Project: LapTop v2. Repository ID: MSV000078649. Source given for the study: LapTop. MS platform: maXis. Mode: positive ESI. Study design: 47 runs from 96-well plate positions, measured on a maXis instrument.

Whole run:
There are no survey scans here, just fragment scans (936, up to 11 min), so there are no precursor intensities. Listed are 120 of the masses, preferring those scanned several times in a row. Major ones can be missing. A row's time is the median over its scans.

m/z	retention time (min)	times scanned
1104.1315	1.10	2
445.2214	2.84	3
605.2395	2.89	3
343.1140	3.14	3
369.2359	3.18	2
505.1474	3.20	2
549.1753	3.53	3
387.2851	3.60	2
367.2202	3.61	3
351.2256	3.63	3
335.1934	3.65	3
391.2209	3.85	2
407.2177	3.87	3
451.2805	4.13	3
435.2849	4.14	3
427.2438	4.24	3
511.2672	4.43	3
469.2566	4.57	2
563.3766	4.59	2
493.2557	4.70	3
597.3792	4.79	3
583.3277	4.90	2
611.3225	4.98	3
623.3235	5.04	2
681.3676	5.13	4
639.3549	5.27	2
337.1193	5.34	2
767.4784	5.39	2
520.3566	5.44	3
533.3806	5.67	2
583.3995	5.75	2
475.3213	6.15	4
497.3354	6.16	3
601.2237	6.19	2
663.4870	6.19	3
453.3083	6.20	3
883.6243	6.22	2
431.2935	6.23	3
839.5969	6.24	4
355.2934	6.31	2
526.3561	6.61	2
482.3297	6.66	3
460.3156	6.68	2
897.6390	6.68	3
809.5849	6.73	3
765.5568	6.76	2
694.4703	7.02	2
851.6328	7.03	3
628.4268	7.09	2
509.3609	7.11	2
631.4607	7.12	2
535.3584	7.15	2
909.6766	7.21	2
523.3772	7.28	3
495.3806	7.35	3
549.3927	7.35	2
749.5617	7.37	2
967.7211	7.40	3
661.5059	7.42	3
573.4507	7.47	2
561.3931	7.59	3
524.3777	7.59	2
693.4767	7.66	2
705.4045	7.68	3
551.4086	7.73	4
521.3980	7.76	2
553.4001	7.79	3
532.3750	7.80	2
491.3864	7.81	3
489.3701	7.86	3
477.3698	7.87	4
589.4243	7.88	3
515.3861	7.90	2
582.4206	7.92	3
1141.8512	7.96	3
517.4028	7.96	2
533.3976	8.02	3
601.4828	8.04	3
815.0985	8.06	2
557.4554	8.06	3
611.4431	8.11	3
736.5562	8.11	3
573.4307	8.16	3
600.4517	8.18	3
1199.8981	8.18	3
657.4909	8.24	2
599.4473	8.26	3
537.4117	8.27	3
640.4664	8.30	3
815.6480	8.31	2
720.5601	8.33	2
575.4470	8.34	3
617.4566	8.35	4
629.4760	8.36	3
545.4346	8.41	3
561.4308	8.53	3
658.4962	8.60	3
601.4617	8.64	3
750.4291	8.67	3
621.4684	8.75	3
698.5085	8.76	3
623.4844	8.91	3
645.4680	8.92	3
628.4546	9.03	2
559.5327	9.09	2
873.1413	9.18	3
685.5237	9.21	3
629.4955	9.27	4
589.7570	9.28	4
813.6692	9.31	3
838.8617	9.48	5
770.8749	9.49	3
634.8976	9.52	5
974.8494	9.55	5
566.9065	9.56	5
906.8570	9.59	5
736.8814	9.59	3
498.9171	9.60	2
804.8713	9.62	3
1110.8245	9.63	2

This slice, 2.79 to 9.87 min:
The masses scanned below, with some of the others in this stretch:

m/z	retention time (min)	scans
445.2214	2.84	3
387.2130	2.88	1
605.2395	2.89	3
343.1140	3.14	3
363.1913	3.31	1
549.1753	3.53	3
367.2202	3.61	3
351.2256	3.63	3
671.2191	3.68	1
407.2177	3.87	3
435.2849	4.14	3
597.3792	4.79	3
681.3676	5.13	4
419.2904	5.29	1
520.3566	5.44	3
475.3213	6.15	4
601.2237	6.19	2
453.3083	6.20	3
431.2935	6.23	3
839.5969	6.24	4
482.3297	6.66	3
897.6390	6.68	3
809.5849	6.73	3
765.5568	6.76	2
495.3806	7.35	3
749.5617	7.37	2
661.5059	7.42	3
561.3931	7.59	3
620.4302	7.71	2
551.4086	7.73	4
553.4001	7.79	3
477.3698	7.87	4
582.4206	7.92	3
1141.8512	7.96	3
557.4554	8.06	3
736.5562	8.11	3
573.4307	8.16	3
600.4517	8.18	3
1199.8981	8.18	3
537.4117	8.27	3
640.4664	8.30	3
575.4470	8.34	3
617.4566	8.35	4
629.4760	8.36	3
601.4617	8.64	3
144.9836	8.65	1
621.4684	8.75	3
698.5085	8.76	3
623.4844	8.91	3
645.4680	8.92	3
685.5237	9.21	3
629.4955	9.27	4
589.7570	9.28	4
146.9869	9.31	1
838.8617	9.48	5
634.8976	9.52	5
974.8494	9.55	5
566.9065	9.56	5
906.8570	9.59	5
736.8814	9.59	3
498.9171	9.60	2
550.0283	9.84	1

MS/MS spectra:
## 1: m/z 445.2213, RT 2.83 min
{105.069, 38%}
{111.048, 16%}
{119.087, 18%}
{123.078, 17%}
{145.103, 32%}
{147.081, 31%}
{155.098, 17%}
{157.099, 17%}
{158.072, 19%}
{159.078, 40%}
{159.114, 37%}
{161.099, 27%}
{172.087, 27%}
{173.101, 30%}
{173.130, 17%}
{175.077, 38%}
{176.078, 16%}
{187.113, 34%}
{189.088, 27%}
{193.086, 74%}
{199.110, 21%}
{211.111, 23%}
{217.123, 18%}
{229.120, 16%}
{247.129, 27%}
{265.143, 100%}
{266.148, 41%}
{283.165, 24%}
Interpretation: Tentative composition C25H33O7+. This scan alone may not settle the call.

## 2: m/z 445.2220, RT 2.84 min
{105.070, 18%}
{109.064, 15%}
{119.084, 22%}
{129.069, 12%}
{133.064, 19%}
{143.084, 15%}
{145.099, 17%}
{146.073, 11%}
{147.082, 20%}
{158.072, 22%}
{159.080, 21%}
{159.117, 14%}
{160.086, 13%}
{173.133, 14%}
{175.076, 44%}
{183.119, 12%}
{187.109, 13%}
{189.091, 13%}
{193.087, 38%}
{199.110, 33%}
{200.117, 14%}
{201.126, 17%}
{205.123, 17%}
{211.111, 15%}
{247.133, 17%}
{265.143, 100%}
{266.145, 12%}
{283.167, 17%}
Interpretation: Composition C25H33O7+; not identified further. Estimated probability 0.91.
Peaks:
- 105.070 = C8H9+
- 109.064 = C7H9O+
- 129.069 = C10H9+
- 133.064 = C9H9O+
- 146.073 = C10H10O+•
- 158.072 = C11H10O+•
- 159.080 = C11H11O+
- 159.117 = C12H15+
- 173.133 = C13H17+
- 175.076 = C11H11O2+
- 189.091 = C12H13O2+
- 205.123 = C13H17O2+
- 211.111 = C15H15O+
- 247.133 = C15H19O3+
- 265.143 = C15H21O4+

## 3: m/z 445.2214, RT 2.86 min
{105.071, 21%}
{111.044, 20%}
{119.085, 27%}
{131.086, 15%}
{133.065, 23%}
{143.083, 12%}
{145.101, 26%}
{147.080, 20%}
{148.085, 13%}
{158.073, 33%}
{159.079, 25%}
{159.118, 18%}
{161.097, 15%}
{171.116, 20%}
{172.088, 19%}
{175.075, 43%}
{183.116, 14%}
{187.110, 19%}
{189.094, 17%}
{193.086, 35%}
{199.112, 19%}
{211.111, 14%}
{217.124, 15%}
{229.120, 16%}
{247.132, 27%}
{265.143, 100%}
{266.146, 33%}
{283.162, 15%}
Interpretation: Tentative composition C25H33O7+. Estimated probability 0.59.
Peaks:
- 111.044 = C6H7O2+
- 119.085 = C9H11+
- 131.086 = C10H11+
- 133.065 = C9H9O+
- 145.101 = C11H13+
- 147.080 = C10H11O+
- 158.073 = C11H10O+•
- 159.079 = C11H11O+
- 159.118 = C12H15+
- 161.097 = C11H13O+
- 171.116 = C13H15+
- 172.088 = C12H12O+•
- 175.075 = C11H11O2+
- 193.086 = C11H13O3+
- 199.112 = C14H15O+
- 211.111 = C15H15O+
- 265.143 = C15H21O4+

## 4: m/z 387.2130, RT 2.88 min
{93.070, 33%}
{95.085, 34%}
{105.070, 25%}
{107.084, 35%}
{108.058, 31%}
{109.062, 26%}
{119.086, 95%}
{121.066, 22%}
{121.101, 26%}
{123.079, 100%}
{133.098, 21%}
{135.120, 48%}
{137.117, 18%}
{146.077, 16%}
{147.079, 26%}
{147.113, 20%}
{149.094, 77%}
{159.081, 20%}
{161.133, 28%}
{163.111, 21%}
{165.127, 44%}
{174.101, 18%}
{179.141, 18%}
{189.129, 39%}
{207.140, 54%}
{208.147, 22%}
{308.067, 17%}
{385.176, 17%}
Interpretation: Tentative composition C16H36O8P+. The call may need more than this one scan.

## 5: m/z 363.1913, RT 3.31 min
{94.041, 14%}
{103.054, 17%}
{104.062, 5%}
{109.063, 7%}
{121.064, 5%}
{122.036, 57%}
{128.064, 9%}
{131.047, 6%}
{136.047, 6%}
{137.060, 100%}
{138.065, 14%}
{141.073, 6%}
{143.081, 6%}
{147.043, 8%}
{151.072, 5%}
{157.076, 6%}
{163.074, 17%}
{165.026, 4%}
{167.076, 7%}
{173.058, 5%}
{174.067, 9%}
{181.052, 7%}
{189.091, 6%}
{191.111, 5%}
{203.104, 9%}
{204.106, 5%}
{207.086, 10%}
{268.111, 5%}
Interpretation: Tentative composition C19H27N2O5+. Estimated probability 0.59.
Peaks:
- 94.041 = C6H6O+•
- 103.054 = C8H7+
- 122.036 = C7H6O2+•
- 137.060 = C8H9O2+
- 143.081 = C6H11N2O2+
- 151.072 = C4H11N2O4+
- 157.076 = C10H9N2+
- 189.091 = C12H13O2+

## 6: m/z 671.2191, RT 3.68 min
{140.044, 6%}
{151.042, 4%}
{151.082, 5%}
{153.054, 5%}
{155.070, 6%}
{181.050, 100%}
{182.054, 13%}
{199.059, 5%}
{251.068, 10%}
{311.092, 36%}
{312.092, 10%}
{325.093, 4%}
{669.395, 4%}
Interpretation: Tentative composition C30H39O17+. Estimated probability 0.64.
Peaks:
- 153.054 = C8H9O3+
- 155.070 = C8H11O3+
- 181.050 = C9H9O4+
- 311.092 = C18H15O5+
- 325.093 = C15H17O8+

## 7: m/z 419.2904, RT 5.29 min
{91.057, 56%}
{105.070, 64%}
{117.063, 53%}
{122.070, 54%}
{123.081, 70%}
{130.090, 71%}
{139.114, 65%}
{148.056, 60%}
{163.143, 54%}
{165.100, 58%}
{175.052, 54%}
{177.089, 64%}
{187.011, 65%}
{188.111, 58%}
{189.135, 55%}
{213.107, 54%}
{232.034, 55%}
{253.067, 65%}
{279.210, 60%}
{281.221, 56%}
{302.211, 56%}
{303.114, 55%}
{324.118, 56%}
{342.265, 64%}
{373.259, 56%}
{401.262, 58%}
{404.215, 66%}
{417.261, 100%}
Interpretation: Tentative composition C24H39N2O4+.

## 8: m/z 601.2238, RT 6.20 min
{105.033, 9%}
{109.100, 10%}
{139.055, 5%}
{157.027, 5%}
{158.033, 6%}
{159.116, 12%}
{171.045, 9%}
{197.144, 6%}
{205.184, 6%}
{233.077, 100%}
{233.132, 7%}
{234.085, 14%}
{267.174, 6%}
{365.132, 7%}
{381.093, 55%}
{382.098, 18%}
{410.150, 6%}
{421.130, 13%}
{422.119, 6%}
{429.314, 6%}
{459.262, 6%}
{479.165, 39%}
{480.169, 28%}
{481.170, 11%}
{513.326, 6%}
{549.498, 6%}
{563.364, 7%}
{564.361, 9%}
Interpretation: Tentative composition C29H38NaO12+.

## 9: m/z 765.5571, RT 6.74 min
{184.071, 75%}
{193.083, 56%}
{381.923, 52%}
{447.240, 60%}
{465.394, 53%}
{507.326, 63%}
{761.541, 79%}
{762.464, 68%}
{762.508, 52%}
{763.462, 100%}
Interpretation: Tentative composition C43H78N2O7P+.

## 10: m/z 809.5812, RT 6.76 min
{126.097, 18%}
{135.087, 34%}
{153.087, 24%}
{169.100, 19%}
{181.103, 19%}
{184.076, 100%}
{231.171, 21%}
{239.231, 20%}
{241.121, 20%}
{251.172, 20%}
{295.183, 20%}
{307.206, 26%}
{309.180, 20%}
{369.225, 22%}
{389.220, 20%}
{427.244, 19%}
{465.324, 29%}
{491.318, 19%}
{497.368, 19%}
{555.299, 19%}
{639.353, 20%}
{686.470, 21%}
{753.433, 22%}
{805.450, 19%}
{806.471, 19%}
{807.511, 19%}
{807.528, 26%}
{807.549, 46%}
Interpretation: Tentative composition C45H82N2O8P+.

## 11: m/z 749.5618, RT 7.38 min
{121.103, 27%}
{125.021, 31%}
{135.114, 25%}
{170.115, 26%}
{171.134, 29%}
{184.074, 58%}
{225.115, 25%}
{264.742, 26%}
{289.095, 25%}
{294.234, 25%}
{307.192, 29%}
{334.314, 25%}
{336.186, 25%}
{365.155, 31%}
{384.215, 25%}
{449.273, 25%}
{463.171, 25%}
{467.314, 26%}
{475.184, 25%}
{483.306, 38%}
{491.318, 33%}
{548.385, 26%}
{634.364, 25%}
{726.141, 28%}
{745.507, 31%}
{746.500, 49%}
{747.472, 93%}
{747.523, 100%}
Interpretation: Tentative composition C43H78N2O6P+.

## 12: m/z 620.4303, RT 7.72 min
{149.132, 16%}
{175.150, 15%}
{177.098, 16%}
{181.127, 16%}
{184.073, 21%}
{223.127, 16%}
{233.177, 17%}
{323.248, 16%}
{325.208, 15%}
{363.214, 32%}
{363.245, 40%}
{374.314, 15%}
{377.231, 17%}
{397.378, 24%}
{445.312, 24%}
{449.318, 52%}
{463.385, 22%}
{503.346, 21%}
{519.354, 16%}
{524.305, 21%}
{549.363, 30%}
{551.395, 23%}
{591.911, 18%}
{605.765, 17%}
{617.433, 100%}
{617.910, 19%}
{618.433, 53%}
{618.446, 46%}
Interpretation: Tentative composition C32H63NO8P+.

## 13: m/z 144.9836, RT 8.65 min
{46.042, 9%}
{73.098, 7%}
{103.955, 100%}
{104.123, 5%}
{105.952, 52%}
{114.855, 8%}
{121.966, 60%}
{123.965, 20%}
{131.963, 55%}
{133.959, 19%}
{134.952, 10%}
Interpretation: Reads as inorganic or metal-containing ion. Estimated probability 0.80.

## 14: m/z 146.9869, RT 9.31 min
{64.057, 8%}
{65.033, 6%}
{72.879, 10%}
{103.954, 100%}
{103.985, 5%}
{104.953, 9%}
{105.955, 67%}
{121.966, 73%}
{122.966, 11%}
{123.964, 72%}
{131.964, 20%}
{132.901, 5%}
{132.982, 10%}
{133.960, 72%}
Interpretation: Reads as inorganic or metal-containing ion. Estimated probability 0.80.

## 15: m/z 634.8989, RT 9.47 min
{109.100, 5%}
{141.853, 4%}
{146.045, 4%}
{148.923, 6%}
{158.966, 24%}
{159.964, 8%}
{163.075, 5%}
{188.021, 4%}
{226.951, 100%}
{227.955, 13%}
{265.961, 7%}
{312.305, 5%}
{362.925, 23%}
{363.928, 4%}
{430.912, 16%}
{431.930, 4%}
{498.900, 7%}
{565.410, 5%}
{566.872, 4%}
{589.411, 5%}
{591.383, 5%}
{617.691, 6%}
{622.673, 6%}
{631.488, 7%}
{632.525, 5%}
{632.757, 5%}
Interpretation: Reads as inorganic or metal-containing ion. Estimated probability 0.65.

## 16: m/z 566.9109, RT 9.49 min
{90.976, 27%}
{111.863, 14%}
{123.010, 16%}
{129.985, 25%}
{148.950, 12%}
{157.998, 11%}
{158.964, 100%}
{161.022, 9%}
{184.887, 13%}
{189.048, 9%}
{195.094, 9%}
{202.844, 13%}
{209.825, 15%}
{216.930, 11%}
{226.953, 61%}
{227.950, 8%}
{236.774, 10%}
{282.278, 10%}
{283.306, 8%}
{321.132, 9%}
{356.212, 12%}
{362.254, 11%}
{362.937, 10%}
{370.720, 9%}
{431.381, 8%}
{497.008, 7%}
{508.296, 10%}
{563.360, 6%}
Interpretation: Reads as inorganic or metal-containing ion. Estimated probability 0.65.

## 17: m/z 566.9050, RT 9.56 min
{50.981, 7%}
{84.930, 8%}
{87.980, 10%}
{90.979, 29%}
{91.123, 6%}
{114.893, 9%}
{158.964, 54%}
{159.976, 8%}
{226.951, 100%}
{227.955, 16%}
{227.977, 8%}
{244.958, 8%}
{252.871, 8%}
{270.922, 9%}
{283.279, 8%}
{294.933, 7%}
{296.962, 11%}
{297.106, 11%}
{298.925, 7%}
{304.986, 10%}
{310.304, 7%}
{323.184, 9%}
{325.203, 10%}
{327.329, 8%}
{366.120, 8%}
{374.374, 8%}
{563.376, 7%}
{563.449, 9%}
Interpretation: Reads as inorganic or metal-containing ion. Estimated probability 0.65.

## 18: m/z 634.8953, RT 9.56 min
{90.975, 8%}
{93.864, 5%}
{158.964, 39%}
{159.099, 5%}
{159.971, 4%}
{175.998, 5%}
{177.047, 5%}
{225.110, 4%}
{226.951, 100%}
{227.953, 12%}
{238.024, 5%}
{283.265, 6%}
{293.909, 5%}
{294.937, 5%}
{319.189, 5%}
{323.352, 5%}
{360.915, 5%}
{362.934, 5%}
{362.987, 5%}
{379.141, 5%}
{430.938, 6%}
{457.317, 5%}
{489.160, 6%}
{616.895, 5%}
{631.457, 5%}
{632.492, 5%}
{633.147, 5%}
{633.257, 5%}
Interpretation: Reads as inorganic or metal-containing ion. This scan alone may not settle the call. Estimated probability 0.73.

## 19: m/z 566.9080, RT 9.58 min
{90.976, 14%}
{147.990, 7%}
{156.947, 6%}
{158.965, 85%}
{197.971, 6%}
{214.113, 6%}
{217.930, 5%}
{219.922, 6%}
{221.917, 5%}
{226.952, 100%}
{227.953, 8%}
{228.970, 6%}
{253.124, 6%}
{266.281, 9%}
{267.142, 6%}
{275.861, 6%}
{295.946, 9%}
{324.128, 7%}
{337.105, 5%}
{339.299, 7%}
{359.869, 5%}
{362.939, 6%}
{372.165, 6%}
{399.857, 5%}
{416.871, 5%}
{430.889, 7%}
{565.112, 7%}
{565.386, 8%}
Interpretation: Reads as inorganic or metal-containing ion. Estimated probability 0.65.

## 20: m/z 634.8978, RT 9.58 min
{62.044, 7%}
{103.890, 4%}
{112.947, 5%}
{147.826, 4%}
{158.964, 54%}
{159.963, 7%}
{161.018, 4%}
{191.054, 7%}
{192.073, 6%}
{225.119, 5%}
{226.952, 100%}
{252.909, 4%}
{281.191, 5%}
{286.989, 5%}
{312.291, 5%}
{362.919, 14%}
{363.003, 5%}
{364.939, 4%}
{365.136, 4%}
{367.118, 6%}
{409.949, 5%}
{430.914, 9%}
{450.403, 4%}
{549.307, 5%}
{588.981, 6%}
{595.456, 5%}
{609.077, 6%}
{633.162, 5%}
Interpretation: Reads as inorganic or metal-containing ion. This scan alone may not settle the call. Estimated probability 0.74.

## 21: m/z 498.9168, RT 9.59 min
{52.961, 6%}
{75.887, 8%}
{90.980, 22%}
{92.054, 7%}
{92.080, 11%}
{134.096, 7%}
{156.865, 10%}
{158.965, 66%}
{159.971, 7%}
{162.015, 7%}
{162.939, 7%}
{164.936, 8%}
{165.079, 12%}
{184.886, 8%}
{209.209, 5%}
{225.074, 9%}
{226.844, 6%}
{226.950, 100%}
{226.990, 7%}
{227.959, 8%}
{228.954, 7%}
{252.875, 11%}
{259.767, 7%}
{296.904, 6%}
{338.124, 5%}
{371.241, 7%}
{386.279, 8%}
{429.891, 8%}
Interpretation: Reads as inorganic or metal-containing ion. Estimated probability 0.65.

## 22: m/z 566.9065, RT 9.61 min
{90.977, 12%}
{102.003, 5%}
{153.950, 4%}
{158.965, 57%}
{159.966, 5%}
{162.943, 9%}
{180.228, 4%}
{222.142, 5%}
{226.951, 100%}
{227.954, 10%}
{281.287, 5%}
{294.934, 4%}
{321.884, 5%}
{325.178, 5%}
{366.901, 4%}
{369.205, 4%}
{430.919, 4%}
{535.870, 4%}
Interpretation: Reads as inorganic or metal-containing ion. Estimated probability 0.80.

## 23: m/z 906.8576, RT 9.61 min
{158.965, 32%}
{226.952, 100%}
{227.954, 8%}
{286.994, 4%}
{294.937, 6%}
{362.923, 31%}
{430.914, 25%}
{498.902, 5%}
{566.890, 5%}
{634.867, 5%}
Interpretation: Probably not a sample metabolite as such: salt cluster ion, C15H19O26Na11K+. Estimated probability 0.54.

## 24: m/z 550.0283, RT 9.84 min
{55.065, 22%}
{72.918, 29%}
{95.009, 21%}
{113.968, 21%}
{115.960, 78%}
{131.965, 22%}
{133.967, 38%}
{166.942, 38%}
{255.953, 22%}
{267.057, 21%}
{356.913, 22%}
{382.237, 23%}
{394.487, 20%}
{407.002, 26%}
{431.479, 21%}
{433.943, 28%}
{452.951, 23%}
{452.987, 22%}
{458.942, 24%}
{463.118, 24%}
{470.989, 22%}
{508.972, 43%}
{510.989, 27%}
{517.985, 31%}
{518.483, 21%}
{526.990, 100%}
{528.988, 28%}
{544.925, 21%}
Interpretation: Reads as inorganic or metal-containing ion. Estimated probability 0.65.

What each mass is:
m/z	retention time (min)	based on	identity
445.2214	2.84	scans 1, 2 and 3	tentatively C25H33O7+
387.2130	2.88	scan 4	tentatively C16H36O8P+
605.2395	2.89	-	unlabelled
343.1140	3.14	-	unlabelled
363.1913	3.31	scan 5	tentatively C19H27N2O5+
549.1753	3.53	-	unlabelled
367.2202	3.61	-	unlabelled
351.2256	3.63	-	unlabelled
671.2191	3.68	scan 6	tentatively C30H39O17+
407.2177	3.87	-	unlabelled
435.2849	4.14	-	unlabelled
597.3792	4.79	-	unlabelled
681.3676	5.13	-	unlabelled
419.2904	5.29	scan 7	tentatively C24H39N2O4+
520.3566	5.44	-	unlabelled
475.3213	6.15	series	likely a PEG-type polymer or detergent, in a series 44.026 Da apart in neutral mass
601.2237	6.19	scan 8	tentatively C29H38NaO12+
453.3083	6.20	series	likely a PEG-type polymer or detergent, in a series 44.026 Da apart in neutral mass
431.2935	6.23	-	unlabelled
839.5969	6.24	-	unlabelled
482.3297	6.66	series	likely a PEG-type polymer or detergent, in a series 44.026 Da apart in neutral mass
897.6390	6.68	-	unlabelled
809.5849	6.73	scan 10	tentatively C45H82N2O8P+
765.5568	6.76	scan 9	tentatively C43H78N2O7P+
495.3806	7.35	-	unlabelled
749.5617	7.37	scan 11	tentatively C43H78N2O6P+
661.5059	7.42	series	likely a PEG-type polymer or detergent, in a series 44.026 Da apart in neutral mass
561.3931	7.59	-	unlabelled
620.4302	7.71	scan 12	tentatively C32H63NO8P+, in a PEG-type series, so probably a contaminant
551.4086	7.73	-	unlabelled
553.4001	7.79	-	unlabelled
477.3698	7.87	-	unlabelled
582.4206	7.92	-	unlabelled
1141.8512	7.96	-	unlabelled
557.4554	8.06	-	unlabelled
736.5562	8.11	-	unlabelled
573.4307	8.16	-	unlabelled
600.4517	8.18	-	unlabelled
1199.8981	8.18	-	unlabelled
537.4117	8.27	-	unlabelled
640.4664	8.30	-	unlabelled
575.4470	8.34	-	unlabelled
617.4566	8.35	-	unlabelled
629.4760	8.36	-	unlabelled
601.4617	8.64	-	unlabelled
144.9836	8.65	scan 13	probably an inorganic or metal-containing ion
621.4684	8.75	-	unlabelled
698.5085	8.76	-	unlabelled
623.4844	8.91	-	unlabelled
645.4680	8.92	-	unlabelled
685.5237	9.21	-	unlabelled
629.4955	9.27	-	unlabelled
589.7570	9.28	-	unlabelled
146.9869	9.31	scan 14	probably an inorganic or metal-containing ion
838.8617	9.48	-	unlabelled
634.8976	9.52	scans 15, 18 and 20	probably an inorganic or metal-containing ion
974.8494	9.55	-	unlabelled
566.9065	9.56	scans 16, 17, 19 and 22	probably an inorganic or metal-containing ion
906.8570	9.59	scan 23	probably a salt cluster ion
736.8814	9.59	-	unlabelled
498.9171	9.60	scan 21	probably an inorganic or metal-containing ion
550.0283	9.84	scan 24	probably an inorganic or metal-containing ion